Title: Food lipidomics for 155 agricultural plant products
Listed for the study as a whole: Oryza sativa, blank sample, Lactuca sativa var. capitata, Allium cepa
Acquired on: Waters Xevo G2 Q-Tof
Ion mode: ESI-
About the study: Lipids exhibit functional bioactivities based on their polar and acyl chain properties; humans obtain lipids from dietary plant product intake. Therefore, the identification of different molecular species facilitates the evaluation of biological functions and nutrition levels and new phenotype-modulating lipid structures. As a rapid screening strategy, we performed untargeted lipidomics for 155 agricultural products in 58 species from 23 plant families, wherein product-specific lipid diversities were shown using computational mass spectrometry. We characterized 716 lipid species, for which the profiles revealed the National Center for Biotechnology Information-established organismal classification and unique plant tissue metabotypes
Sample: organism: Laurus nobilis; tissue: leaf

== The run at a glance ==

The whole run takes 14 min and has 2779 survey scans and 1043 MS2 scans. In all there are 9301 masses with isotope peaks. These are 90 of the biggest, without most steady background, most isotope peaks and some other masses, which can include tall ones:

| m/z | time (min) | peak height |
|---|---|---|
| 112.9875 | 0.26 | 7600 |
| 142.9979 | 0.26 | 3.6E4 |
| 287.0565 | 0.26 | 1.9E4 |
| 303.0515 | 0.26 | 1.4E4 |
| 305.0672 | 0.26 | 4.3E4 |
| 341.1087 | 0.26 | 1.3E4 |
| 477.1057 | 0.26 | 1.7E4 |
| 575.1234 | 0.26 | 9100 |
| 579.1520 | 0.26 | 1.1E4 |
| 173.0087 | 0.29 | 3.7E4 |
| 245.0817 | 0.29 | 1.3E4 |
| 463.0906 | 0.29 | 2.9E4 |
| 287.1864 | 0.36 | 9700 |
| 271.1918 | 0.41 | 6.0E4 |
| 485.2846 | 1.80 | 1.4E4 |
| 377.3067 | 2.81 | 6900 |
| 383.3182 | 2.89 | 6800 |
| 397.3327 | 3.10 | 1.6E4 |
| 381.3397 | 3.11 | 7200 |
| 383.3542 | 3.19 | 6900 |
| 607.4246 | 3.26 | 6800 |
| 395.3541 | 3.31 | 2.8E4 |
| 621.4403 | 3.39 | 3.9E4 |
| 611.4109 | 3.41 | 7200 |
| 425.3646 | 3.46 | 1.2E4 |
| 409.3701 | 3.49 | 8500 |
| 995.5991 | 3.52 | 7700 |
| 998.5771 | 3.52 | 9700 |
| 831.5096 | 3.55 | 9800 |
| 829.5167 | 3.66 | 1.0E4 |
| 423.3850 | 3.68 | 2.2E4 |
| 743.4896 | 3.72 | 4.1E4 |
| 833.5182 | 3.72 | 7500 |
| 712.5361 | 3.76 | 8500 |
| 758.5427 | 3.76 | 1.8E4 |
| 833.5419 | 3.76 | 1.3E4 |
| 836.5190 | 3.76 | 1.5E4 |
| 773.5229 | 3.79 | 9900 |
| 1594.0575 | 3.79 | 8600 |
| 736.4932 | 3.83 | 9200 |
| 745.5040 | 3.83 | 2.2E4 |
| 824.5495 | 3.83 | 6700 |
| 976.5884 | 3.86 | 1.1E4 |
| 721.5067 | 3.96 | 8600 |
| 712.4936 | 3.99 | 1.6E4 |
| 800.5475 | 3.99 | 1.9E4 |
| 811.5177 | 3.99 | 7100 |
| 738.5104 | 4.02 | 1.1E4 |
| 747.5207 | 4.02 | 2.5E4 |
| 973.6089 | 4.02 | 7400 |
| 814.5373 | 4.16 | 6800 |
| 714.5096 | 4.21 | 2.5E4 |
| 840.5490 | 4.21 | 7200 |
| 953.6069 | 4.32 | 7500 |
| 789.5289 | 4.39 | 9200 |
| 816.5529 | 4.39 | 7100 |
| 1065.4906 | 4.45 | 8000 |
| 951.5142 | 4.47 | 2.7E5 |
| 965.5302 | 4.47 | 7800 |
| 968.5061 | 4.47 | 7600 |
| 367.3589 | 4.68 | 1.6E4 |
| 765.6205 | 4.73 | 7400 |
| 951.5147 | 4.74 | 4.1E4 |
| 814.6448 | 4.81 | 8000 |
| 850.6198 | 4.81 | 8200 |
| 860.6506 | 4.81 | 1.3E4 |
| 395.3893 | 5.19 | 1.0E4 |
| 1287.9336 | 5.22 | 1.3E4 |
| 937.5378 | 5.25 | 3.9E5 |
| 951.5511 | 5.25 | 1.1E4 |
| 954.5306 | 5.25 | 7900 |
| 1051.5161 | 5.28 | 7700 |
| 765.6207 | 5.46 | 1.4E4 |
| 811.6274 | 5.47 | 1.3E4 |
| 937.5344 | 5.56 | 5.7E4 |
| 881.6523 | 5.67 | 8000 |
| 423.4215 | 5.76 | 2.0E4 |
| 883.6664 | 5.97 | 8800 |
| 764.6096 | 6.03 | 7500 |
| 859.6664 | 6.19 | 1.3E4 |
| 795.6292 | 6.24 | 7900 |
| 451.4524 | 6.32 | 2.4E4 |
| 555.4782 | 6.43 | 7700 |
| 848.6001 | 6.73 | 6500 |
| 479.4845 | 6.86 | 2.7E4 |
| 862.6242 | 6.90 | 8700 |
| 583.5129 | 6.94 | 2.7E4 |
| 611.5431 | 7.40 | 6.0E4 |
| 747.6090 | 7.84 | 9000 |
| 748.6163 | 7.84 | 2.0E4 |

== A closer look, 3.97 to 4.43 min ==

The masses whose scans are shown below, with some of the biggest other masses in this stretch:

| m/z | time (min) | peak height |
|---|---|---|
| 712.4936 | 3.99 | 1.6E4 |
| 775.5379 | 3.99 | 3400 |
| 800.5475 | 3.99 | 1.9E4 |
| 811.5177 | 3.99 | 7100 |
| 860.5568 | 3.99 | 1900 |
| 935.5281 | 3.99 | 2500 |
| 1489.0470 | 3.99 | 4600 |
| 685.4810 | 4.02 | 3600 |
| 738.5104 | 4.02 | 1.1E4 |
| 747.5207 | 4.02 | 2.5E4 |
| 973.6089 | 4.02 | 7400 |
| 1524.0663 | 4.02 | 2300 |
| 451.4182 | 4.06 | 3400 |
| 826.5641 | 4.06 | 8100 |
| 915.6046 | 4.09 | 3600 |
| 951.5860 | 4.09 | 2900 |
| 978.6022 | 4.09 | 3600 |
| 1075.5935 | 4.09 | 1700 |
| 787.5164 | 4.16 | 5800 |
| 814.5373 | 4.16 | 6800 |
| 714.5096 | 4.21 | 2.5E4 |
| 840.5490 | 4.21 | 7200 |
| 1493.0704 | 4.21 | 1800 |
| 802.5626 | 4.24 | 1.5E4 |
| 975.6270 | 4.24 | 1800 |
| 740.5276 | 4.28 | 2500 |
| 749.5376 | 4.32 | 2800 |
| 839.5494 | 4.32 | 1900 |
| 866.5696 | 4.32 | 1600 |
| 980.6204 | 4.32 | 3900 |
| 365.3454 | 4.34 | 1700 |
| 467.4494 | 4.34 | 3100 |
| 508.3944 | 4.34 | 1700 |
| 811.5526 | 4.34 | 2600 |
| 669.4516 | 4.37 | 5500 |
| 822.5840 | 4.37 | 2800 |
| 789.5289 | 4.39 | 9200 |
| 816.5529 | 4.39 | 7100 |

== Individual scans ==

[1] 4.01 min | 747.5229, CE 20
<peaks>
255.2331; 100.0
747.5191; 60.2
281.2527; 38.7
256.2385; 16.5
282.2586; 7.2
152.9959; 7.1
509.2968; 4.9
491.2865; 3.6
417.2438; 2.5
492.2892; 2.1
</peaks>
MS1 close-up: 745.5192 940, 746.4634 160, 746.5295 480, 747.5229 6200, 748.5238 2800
Best ion formula, uncertain: C40H76O10P-.
Annotated peaks:
  152.9959: C3H6O5P-
  255.2331: C16H31O2-
  747.5191: C40H76O10P- precursor

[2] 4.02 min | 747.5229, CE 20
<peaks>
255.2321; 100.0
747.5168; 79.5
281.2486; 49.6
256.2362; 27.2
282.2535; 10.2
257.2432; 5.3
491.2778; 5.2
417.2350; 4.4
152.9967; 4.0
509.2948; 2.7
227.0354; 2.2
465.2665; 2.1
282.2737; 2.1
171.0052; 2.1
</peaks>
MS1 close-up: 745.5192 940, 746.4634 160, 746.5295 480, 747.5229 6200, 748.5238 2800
Best ion formula, uncertain: C40H76O10P-.
Annotated peaks:
  255.2321: C16H31O2-
  281.2486: C18H33O2-
  491.2778: C24H44O8P-
  747.5168: C40H76O10P- precursor

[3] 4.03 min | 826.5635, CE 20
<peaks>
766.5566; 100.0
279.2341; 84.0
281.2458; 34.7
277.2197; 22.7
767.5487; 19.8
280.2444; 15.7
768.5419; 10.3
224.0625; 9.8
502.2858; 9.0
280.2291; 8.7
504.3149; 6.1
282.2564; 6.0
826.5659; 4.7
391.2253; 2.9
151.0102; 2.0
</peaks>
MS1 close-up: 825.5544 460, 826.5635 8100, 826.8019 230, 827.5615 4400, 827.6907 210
Best ion formula, uncertain: C45H81NO10P-. Likely class: Glycerophospholipids.
Annotated peaks:
  277.2197: C18H29O2-
  279.2341: C18H31O2-
  280.2291: C17H30NO2-
  281.2458: C18H33O2-
  826.5659: C45H81NO10P- precursor

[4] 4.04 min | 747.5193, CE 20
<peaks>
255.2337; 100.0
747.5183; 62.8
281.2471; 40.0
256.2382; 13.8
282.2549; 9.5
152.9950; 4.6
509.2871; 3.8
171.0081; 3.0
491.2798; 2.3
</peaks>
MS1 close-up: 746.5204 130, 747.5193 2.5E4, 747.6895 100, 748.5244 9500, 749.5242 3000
Fragments are those of a phosphatidylglycerol (or its isomer BMP). Mass fits PG 16:0_18:1, C40H77O10P, as [M-H]-.
Annotated peaks:
  152.9950: C3H6O5P-
  255.2337: C16H31O2-
  281.2471: C18H33O2-
  747.5183: C40H76O10P- precursor

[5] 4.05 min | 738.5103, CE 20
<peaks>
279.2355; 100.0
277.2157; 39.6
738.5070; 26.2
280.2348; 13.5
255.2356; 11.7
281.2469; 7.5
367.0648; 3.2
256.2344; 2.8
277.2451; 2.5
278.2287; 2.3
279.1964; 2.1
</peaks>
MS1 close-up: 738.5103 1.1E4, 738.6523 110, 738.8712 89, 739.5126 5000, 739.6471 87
phosphatidylethanolamine; PE 18:2_18:2; C41H74NO8P; [M-H]-. Double-bond positions are not determined.
Annotated peaks:
  255.2356: C16H31O2-
  277.2157: C18H29O2-
  279.2355: C18H31O2-
  281.2469: C18H33O2-
  738.5070: C41H73NO8P- precursor

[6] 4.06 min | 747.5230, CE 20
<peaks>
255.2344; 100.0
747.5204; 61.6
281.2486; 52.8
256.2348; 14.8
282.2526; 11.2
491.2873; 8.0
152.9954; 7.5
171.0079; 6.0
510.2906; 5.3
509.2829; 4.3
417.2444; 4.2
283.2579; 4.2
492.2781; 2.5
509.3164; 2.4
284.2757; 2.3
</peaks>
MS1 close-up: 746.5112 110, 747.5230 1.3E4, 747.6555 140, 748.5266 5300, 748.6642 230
Best ion formula, uncertain: C40H76O10P-.
Annotated peaks:
  152.9954: C3H6O5P-
  255.2344: C16H31O2-
  281.2486: C18H33O2-
  417.2444: C21H38O6P-
  509.2829: C24H46O9P-
  747.5204: C40H76O10P- precursor

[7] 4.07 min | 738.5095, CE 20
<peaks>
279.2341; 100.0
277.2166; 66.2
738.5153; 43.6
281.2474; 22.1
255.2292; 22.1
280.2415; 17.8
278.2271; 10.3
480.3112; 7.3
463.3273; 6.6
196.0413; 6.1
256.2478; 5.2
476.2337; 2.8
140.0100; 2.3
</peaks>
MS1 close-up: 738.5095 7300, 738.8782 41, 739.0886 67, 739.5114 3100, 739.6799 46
Lipid: PE 18:2_18:2 (C41H74NO8P, [M-H]-). Double-bond positions are not determined.
Annotated peaks:
  277.2166: C18H29O2-
  279.2341: C18H31O2-
  281.2474: C18H33O2-
  480.3112: C23H47NO7P-
  738.5153: C41H73NO8P- precursor

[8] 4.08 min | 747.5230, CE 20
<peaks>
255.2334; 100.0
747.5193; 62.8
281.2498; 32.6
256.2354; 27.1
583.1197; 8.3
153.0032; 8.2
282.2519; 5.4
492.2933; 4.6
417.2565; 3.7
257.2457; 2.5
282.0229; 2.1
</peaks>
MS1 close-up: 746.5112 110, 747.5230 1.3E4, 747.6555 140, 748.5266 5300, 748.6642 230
Best ion formula, uncertain: C40H76O10P-.
Annotated peaks:
  255.2334: C16H31O2-
  281.2498: C18H33O2-
  747.5193: C40H76O10P- precursor

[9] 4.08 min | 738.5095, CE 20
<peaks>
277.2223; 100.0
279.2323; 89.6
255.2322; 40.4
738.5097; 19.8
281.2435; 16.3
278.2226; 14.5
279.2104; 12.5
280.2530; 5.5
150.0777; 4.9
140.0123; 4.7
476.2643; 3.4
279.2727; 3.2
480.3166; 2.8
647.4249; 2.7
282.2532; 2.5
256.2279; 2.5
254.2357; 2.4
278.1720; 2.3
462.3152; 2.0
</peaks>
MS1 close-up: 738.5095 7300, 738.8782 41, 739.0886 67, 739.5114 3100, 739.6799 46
The fragments point to phosphatidylethanolamine: PE 18:2_18:2, C41H74NO8P, [M-H]-.
Annotated peaks:
  140.0123: C2H7NO4P-
  150.0777: C5H12NO4-
  255.2322: C16H31O2-
  279.2323: C18H31O2-
  738.5097: C41H73NO8P- precursor

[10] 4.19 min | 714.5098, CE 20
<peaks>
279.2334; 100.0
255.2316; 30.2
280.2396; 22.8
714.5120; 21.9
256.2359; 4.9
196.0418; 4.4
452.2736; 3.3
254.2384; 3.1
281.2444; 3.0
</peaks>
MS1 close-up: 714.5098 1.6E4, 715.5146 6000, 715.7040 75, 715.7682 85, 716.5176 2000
C39H73NO8P-; most likely C39H74NO8P as [M-H]-. No structure assigned. Likely class: Glycerophospholipids.
Annotated peaks:
  255.2316: C16H31O2-
  279.2334: C18H31O2-
  714.5120: C39H73NO8P- precursor

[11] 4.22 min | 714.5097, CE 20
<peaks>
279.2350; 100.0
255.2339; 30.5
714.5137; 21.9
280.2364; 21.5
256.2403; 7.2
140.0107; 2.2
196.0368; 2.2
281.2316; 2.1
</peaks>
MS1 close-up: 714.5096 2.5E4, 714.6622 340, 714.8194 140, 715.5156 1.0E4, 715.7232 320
phosphatidylethanolamine; PE 16:0_18:2; C39H74NO8P; [M-H]-.
Annotated peaks:
  255.2339: C16H31O2-
  279.2350: C18H31O2-
  714.5137: C39H73NO8P- precursor

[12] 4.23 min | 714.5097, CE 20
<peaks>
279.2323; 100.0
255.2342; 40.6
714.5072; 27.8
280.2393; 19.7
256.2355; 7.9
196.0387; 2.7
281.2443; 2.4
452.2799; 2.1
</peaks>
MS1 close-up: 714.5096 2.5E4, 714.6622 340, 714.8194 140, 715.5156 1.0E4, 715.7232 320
[M-H]- of PE 16:0_18:2, C39H74NO8P (rule-based lipid annotation).
Annotated peaks:
  255.2342: C16H31O2-
  279.2323: C18H31O2-
  714.5072: C39H73NO8P- precursor

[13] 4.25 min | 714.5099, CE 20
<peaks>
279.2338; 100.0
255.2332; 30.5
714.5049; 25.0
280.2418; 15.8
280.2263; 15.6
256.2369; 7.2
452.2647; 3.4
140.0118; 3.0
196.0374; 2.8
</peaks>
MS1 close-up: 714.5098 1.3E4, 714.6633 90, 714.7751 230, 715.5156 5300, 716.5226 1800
Fragments are those of a phosphatidylethanolamine. Mass fits PE 16:0_18:2, C39H74NO8P, as [M-H]-.
Annotated peaks:
  255.2332: C16H31O2-
  279.2338: C18H31O2-
  280.2263: C17H30NO2-
  714.5049: C39H73NO8P- precursor

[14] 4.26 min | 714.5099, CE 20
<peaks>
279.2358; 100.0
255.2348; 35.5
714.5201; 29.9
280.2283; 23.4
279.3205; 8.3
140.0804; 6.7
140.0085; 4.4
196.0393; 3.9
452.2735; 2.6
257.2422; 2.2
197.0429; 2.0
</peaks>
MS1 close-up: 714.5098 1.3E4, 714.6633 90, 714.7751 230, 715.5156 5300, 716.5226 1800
The fragments point to phosphatidylethanolamine: PE 16:0_18:2, C39H74NO8P, [M-H]-.
Annotated peaks:
  255.2348: C16H31O2-
  279.2358: C18H31O2-
  280.2283: C17H30NO2-

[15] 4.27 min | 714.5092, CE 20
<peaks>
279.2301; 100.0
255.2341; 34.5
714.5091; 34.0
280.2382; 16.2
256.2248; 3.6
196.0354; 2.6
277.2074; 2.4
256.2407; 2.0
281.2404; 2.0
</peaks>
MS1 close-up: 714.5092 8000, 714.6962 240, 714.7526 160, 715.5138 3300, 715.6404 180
Lipid: PE 16:0_18:2 (C39H74NO8P, [M-H]-).
Annotated peaks:
  255.2341: C16H31O2-
  279.2301: C18H31O2-
  714.5091: C39H73NO8P- precursor

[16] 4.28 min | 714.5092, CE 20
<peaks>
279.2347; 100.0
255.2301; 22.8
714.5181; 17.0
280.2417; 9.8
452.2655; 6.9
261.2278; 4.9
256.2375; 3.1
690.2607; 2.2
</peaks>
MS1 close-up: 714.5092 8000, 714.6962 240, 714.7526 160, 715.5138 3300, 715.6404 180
C39H73NO8P-; most likely C39H74NO8P as [M-H]-. No structure assigned. Likely class: Glycerophospholipids.
Annotated peaks:
  255.2301: C16H31O2-
  279.2347: C18H31O2-

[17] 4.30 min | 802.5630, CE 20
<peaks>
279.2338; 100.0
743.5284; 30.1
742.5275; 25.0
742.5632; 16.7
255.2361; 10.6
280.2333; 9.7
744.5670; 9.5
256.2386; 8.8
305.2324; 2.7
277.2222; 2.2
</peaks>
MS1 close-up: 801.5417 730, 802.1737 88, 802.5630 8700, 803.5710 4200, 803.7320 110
[M+HCOO]- of PC 34:2, C42H80NO8P.
Annotated peaks:
  279.2338: C18H31O2-
  743.5284: C41H76O9P- (loss of C2H5NO)

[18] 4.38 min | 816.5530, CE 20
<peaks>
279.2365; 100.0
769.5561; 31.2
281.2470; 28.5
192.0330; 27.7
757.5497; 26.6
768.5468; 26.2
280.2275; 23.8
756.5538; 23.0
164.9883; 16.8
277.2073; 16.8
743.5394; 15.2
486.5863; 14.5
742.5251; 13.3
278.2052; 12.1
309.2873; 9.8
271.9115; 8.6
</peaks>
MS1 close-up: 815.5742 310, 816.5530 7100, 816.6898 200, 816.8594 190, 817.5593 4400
Best ion formula, uncertain: C47H79NO8P-. This spectrum alone may not be enough to confirm it.

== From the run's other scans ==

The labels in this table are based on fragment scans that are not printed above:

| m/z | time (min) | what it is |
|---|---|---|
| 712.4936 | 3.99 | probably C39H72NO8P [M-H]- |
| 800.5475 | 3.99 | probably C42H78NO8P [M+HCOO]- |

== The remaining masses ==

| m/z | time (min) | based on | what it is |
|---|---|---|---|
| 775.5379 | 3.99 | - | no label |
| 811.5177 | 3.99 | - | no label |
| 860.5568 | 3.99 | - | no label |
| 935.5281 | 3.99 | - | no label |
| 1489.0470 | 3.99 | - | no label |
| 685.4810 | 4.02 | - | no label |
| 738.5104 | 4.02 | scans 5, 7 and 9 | PE 18:2_18:2, C41H74NO8P [M-H]- |
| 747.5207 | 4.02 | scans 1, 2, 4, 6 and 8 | PG 16:0_18:1 or its isomer BMP, C40H77O10P [M-H]- |
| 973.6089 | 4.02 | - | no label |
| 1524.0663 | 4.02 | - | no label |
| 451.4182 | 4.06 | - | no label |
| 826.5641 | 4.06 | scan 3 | tentatively C45H81NO10P- |
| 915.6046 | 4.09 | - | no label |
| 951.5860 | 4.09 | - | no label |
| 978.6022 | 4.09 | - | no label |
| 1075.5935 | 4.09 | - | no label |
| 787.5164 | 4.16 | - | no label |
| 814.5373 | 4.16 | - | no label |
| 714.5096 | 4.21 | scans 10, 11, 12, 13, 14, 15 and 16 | PE 16:0_18:2, C39H74NO8P [M-H]- |
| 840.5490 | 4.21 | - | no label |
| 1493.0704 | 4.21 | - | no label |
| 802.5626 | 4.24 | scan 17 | PC 34:2, C42H80NO8P [M+HCOO]- |
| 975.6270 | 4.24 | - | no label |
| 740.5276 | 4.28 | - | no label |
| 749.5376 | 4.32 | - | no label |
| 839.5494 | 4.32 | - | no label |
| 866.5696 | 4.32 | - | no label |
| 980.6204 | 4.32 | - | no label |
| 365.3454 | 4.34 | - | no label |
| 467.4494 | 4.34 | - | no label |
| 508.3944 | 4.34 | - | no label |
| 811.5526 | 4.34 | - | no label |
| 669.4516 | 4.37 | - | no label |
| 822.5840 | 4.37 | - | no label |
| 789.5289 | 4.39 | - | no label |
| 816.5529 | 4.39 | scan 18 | tentatively C47H79NO8P- |